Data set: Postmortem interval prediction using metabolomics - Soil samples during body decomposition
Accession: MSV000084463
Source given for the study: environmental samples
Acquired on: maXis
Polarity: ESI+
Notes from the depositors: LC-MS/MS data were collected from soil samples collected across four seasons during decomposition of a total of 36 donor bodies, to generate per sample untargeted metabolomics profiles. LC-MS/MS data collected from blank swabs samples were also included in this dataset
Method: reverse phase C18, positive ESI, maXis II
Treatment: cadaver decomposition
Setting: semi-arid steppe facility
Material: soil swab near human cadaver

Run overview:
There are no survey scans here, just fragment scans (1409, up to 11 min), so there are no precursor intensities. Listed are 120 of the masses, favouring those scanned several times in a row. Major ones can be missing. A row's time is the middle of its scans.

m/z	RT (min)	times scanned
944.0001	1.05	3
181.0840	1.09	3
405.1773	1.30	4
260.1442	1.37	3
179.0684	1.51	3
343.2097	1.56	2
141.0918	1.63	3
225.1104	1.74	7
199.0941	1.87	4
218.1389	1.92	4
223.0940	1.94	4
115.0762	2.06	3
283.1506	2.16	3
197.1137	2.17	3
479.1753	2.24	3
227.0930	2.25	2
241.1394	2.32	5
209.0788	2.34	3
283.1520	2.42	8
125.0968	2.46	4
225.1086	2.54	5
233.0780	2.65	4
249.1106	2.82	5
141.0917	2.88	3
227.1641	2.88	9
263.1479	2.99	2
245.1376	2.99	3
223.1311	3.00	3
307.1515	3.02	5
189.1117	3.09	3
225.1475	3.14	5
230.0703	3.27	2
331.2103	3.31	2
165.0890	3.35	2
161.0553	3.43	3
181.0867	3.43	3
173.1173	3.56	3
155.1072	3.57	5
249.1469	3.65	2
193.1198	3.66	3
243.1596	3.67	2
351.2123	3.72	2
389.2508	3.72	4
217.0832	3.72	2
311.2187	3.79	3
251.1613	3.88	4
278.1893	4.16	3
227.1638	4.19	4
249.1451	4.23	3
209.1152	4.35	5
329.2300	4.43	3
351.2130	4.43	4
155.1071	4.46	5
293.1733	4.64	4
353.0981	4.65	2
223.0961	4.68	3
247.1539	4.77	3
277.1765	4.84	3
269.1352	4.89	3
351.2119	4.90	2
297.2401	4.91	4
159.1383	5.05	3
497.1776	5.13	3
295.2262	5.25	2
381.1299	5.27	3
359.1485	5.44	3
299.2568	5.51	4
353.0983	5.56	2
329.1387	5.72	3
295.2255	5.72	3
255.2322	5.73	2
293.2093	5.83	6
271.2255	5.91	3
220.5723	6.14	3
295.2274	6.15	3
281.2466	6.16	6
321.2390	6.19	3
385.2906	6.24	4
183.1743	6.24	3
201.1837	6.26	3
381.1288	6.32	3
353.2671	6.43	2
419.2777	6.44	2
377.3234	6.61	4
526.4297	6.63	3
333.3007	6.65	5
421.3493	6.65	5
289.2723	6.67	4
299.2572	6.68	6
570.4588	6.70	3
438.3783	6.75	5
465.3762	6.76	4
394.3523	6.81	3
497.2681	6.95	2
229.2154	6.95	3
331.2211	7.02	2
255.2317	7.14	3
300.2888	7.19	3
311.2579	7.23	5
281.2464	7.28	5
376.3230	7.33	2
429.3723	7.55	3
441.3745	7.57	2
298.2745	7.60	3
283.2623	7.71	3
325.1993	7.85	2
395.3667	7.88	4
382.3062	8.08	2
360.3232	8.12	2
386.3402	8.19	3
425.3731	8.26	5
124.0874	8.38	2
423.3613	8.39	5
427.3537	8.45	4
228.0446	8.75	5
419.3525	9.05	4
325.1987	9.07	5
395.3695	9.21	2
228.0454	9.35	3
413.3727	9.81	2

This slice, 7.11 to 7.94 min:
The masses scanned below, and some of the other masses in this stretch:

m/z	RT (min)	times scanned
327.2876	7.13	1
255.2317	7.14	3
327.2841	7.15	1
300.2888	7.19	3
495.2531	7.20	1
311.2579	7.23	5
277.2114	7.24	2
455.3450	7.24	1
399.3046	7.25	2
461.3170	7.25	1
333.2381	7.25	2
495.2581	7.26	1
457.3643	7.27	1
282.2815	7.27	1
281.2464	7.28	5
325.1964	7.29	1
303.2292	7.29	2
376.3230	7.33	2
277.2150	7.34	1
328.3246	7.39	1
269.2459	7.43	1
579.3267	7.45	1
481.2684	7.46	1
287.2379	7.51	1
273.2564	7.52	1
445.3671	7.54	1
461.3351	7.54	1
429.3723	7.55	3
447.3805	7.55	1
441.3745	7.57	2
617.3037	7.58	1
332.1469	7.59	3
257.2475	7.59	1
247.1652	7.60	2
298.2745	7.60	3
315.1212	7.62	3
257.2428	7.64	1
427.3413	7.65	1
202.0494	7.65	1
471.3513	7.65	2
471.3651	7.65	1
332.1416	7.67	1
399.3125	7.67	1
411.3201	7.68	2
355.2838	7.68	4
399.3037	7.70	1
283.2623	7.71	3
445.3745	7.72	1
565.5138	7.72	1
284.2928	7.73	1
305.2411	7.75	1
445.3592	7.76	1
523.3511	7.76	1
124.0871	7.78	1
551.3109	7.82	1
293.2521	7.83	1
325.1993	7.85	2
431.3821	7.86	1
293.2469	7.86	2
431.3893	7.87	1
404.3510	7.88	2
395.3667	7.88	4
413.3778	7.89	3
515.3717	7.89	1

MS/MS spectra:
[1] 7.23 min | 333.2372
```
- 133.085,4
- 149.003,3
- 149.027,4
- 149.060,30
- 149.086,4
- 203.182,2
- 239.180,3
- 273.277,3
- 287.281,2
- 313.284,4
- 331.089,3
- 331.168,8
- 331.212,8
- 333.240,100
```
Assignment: Tentative composition C21H33O3+. A better scan would help confirm this. (p = 0.69).
Peak assignments:
- 333.240 C21H33O3+ precursor
- 239.180 C18H23+
- 149.060 C9H9O2+

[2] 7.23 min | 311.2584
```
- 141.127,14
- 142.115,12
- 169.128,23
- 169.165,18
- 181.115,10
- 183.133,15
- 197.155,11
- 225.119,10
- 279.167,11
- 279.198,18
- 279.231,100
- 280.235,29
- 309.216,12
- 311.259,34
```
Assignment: Ion formula C19H35O3+; adduct and structure open. A better scan would help confirm this.

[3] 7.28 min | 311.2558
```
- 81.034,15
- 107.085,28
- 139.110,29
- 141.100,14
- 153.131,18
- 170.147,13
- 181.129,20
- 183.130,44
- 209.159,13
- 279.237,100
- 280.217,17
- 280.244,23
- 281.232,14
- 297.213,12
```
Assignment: Tentative composition C19H35O3+. A better scan would help confirm this. Much of the strong signal is not assigned to this ion.

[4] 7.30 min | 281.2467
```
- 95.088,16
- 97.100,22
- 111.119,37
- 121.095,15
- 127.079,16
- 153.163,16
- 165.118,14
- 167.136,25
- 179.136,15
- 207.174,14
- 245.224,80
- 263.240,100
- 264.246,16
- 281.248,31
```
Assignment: Tentative composition C18H33O2+.

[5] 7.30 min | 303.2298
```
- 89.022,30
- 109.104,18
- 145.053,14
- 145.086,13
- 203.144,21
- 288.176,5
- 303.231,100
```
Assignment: Tentative composition C18H32NaO2+. This ion alone may not settle the call.

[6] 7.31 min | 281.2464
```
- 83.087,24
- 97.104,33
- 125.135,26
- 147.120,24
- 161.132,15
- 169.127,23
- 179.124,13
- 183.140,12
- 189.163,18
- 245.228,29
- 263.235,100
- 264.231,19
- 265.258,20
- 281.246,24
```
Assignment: A weak lead: FA 18:2, C18H32O2, [M+H]+. Much of the strong signal is not assigned to this ion.

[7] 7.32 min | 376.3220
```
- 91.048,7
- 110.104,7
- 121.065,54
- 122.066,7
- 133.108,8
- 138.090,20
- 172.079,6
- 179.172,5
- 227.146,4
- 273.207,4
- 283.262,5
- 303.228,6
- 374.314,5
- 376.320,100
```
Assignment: Likely formula C24H41NO2 ([M+H]+, ion C24H42NO2+). (p = 0.85).
Peak assignments:
- 376.320 C24H42NO2+ precursor
- 303.228 C20H31O2+
- 283.262 C18H35O2+
- 138.090 C8H12NO+
- 121.065 C8H9O+

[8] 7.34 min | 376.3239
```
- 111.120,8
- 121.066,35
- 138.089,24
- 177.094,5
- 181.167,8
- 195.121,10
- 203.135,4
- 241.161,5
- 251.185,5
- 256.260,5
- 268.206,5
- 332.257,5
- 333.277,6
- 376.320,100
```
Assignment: Ion formula C24H42NO2+; adduct and structure open. A better scan would help confirm this.

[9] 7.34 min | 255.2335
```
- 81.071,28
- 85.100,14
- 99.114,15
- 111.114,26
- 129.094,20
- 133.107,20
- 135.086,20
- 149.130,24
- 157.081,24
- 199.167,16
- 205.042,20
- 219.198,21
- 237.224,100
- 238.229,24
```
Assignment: Ion formula C16H31O2+; adduct and structure open. A better scan would help confirm this. Much of the strong signal is not assigned to this ion.

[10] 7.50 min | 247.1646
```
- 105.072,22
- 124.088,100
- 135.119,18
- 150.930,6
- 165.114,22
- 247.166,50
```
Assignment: Tentative composition C12H19N6+. A better scan would help confirm this. (p = 0.84).
Peak assignments:
- 247.166 C12H19N6+ precursor
- 165.114 C8H13N4+
- 124.088 C6H10N3+
- 105.072 C8H9+

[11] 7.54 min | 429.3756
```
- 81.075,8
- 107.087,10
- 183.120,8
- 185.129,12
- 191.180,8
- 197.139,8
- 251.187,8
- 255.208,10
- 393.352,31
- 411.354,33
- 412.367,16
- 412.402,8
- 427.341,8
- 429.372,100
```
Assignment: Tentative composition C29H49O2+. A better scan would help confirm this.

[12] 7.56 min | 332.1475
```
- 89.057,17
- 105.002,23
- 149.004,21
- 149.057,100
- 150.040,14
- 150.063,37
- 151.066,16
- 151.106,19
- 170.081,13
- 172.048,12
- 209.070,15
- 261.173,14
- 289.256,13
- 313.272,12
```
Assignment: Tentative composition C18H22NO5+. Much of the strong signal is not assigned to this ion.

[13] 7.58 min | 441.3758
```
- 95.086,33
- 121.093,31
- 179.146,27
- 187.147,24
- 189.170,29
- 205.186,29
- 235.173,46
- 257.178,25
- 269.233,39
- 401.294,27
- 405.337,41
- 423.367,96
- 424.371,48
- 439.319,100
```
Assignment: Tentative composition C30H49O2+. A better scan would help confirm this. Much of the strong signal is not assigned to this ion.

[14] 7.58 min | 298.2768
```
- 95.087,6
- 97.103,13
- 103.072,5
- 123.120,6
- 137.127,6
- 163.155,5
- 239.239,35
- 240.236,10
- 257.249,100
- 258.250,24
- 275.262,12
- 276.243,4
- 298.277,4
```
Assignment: Tentative composition C18H36NO2+. A better scan would help confirm this. (p = 0.89).
Peak assignments:
- 298.277 C18H36NO2+ precursor
- 257.249 C16H33O2+
- 239.239 C16H31O+
- 97.103 C7H13+
- 95.087 C7H11+

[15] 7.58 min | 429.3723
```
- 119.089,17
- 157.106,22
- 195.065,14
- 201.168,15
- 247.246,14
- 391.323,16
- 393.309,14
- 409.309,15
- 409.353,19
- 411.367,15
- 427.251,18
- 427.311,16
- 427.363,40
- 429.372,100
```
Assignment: Tentative composition C29H49O2+. Much of the strong signal is not assigned to this ion.

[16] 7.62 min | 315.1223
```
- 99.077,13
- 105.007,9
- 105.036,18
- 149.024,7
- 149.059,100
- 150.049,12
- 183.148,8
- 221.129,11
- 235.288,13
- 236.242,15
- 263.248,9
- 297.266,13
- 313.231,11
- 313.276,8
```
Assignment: Tentatively Diethylene glycol dibenzoate, O=C(OCCOCCOC(=O)c1ccccc1)c1ccccc1 (C18H18O5, [M+H]+). Much of the strong signal is not assigned to this ion.

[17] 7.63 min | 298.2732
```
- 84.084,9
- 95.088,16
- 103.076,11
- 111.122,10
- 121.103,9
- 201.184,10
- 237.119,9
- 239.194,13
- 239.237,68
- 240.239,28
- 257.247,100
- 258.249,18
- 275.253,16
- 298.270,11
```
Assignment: Tentative composition C18H36NO2+. A better scan would help confirm this. (p = 0.85).
Peak assignments:
- 298.270 C18H36NO2+ precursor
- 257.247 C16H33O2+
- 239.237 C16H31O+
- 201.184 C12H25O2+
- 103.076 C5H11O2+

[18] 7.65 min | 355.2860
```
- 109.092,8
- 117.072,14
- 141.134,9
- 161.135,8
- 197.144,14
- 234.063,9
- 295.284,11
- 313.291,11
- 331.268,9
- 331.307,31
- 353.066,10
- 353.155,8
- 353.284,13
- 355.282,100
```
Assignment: Tentative composition C21H39O4+. A better scan would help confirm this.

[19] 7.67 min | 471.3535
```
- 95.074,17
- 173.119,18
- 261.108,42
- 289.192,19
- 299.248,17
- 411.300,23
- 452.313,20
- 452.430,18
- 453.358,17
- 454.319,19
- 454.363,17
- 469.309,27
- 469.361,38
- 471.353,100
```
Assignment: Not annotated.

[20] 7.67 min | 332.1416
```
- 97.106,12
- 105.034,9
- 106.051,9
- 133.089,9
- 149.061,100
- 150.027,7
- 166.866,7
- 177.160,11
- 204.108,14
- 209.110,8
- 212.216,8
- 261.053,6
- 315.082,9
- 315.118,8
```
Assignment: Candidate ion formulas, none certain: C18H23NO3P+ 0.44; C13H22N3O7+ 0.19.

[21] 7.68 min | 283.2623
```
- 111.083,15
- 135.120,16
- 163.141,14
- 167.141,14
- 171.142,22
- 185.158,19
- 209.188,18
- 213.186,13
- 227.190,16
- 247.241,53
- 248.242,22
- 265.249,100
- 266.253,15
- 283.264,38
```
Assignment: Ion formula C18H35O2+; adduct and structure open.

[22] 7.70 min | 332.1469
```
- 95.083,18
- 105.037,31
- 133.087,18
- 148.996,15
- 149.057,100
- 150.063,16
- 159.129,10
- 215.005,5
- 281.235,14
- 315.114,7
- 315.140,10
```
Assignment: Ion formula C18H22NO5+; adduct and structure open. A better scan would help confirm this. Much of the strong signal is not assigned to this ion.

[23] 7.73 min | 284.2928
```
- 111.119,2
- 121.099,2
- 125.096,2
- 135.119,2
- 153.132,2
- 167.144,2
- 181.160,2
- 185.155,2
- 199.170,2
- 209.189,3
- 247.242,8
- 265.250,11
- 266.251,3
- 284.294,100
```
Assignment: Unassigned.

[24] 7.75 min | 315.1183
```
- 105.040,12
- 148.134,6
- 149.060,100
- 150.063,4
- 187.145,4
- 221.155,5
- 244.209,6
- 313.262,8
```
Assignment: Likely Diethylene glycol dibenzoate, O=C(OCCOCCOC(=O)c1ccccc1)c1ccccc1 (C18H18O5, [M+H]+). A better scan would help confirm this. (p = 0.74).
Candidates for C18H18O5 [M+H]+, with the chance of each:
- 74% Diethylene glycol dibenzoate, O=C(OCCOCCOC(=O)c1ccccc1)c1ccccc1
- 26% not listed
Peak assignments:
- 149.060 C9H9O2+ (*CCOC(=O)c1ccccc1)

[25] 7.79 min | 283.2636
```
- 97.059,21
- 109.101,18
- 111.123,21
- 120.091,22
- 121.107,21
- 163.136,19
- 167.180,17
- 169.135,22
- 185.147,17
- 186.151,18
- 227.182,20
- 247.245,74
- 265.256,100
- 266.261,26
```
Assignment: Likely formula C18H34O2 ([M+H]+, ion C18H35O2+).

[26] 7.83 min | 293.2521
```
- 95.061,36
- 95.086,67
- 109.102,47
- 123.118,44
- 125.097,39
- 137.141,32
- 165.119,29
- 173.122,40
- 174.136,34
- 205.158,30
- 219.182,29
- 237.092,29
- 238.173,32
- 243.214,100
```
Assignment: Unknown.

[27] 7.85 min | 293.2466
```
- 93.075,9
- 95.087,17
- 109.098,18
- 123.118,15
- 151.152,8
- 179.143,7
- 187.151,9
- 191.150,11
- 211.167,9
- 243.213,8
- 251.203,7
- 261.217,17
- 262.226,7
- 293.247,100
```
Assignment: Tentative composition C19H33O2+.

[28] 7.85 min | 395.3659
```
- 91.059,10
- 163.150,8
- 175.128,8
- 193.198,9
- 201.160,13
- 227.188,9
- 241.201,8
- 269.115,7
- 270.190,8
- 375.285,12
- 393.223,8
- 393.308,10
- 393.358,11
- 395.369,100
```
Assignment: Tentative composition C29H47+. This ion alone may not settle the call.

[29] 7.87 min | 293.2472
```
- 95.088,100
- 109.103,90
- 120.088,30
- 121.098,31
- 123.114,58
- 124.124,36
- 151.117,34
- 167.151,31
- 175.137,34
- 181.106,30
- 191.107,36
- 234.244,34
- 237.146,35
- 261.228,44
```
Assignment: Fragments with one fitting formula: 109.103 C8H13+.

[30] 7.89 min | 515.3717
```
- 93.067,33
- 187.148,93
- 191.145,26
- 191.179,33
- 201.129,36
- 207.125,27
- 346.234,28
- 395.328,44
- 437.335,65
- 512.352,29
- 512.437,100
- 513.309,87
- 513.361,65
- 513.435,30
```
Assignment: Tentative composition C32H51O5+.

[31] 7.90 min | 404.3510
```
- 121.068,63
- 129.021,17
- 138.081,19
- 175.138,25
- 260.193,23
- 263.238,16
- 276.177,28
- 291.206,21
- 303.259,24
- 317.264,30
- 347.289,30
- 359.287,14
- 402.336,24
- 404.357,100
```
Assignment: Tentative composition C26H46NO2+. A better scan would help confirm this.

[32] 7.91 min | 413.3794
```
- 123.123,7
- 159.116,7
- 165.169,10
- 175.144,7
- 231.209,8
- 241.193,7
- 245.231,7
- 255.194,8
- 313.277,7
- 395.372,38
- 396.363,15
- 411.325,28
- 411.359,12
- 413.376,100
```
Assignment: Ion formula C29H49O+; adduct and structure open. A better scan would help confirm this.

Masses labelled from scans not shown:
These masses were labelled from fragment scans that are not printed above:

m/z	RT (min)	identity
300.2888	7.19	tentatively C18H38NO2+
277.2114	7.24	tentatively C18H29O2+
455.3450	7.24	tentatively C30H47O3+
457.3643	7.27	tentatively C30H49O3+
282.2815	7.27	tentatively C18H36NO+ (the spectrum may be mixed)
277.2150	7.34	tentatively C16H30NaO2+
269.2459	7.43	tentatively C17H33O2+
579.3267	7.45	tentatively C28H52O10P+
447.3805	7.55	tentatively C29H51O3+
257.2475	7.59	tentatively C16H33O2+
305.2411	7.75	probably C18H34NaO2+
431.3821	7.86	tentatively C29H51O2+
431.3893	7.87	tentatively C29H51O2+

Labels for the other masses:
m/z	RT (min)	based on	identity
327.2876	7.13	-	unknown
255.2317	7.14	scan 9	probably C16H31O2+ (the spectrum may be mixed)
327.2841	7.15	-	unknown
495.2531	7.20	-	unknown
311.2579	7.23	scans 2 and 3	probably C19H35O3+
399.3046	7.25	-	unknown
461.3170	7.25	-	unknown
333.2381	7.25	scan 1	tentatively C21H33O3+
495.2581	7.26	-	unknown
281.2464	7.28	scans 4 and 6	tentatively FA 18:2, C18H32O2 [M+H]+ (the spectrum may be mixed)
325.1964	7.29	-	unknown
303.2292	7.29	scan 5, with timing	probably [M+Na]+ of the molecule that gives 281.2464 (tentatively FA 18:2)
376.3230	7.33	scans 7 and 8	probably C24H41NO2 [M+H]+
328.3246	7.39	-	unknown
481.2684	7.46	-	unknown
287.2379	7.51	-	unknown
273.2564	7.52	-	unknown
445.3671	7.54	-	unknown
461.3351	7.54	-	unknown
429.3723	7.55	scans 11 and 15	tentatively C29H49O2+
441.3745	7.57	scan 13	tentatively C30H49O2+ (the spectrum may be mixed)
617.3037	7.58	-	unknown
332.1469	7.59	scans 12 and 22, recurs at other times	tentatively C18H22NO5+ (the spectrum may be mixed) (perhaps background, or a peak's tail)
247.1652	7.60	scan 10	tentatively C12H19N6+
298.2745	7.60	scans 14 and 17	tentatively C18H36NO2+
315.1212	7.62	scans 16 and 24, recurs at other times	likely Diethylene glycol dibenzoate, C18H18O5 [M+H]+, usually a lab contaminant (perhaps background, or a peak's tail)
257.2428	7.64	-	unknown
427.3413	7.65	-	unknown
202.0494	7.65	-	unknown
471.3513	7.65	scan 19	unknown
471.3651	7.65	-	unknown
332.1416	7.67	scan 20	unknown
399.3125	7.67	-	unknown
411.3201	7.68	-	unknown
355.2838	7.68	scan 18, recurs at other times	tentatively C21H39O4+ (perhaps background, or a peak's tail)
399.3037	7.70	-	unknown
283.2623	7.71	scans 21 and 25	probably C18H34O2 [M+H]+
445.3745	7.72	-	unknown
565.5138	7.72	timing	probably [2M+H]+ of the molecule that gives 283.2623 (C18H34O2)
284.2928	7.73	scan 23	unknown
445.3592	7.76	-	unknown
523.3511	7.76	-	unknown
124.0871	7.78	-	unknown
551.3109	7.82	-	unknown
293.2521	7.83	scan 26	unknown
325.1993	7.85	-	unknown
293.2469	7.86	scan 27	tentatively C19H33O2+
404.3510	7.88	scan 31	tentatively C26H46NO2+
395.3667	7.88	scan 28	tentatively C29H47+
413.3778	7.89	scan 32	probably C29H49O+
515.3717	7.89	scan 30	tentatively C32H51O5+

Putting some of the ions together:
- At 7.28 min, 2 masses probably come from one molecule, tentatively FA 18:2 (C18H32O2): 281.2464 [M+H]+ and 303.2292 [M+Na]+.
- At 7.71 min, 2 masses probably come from one molecule, C18H34O2: 283.2623 [M+H]+ and 565.5138 [2M+H]+.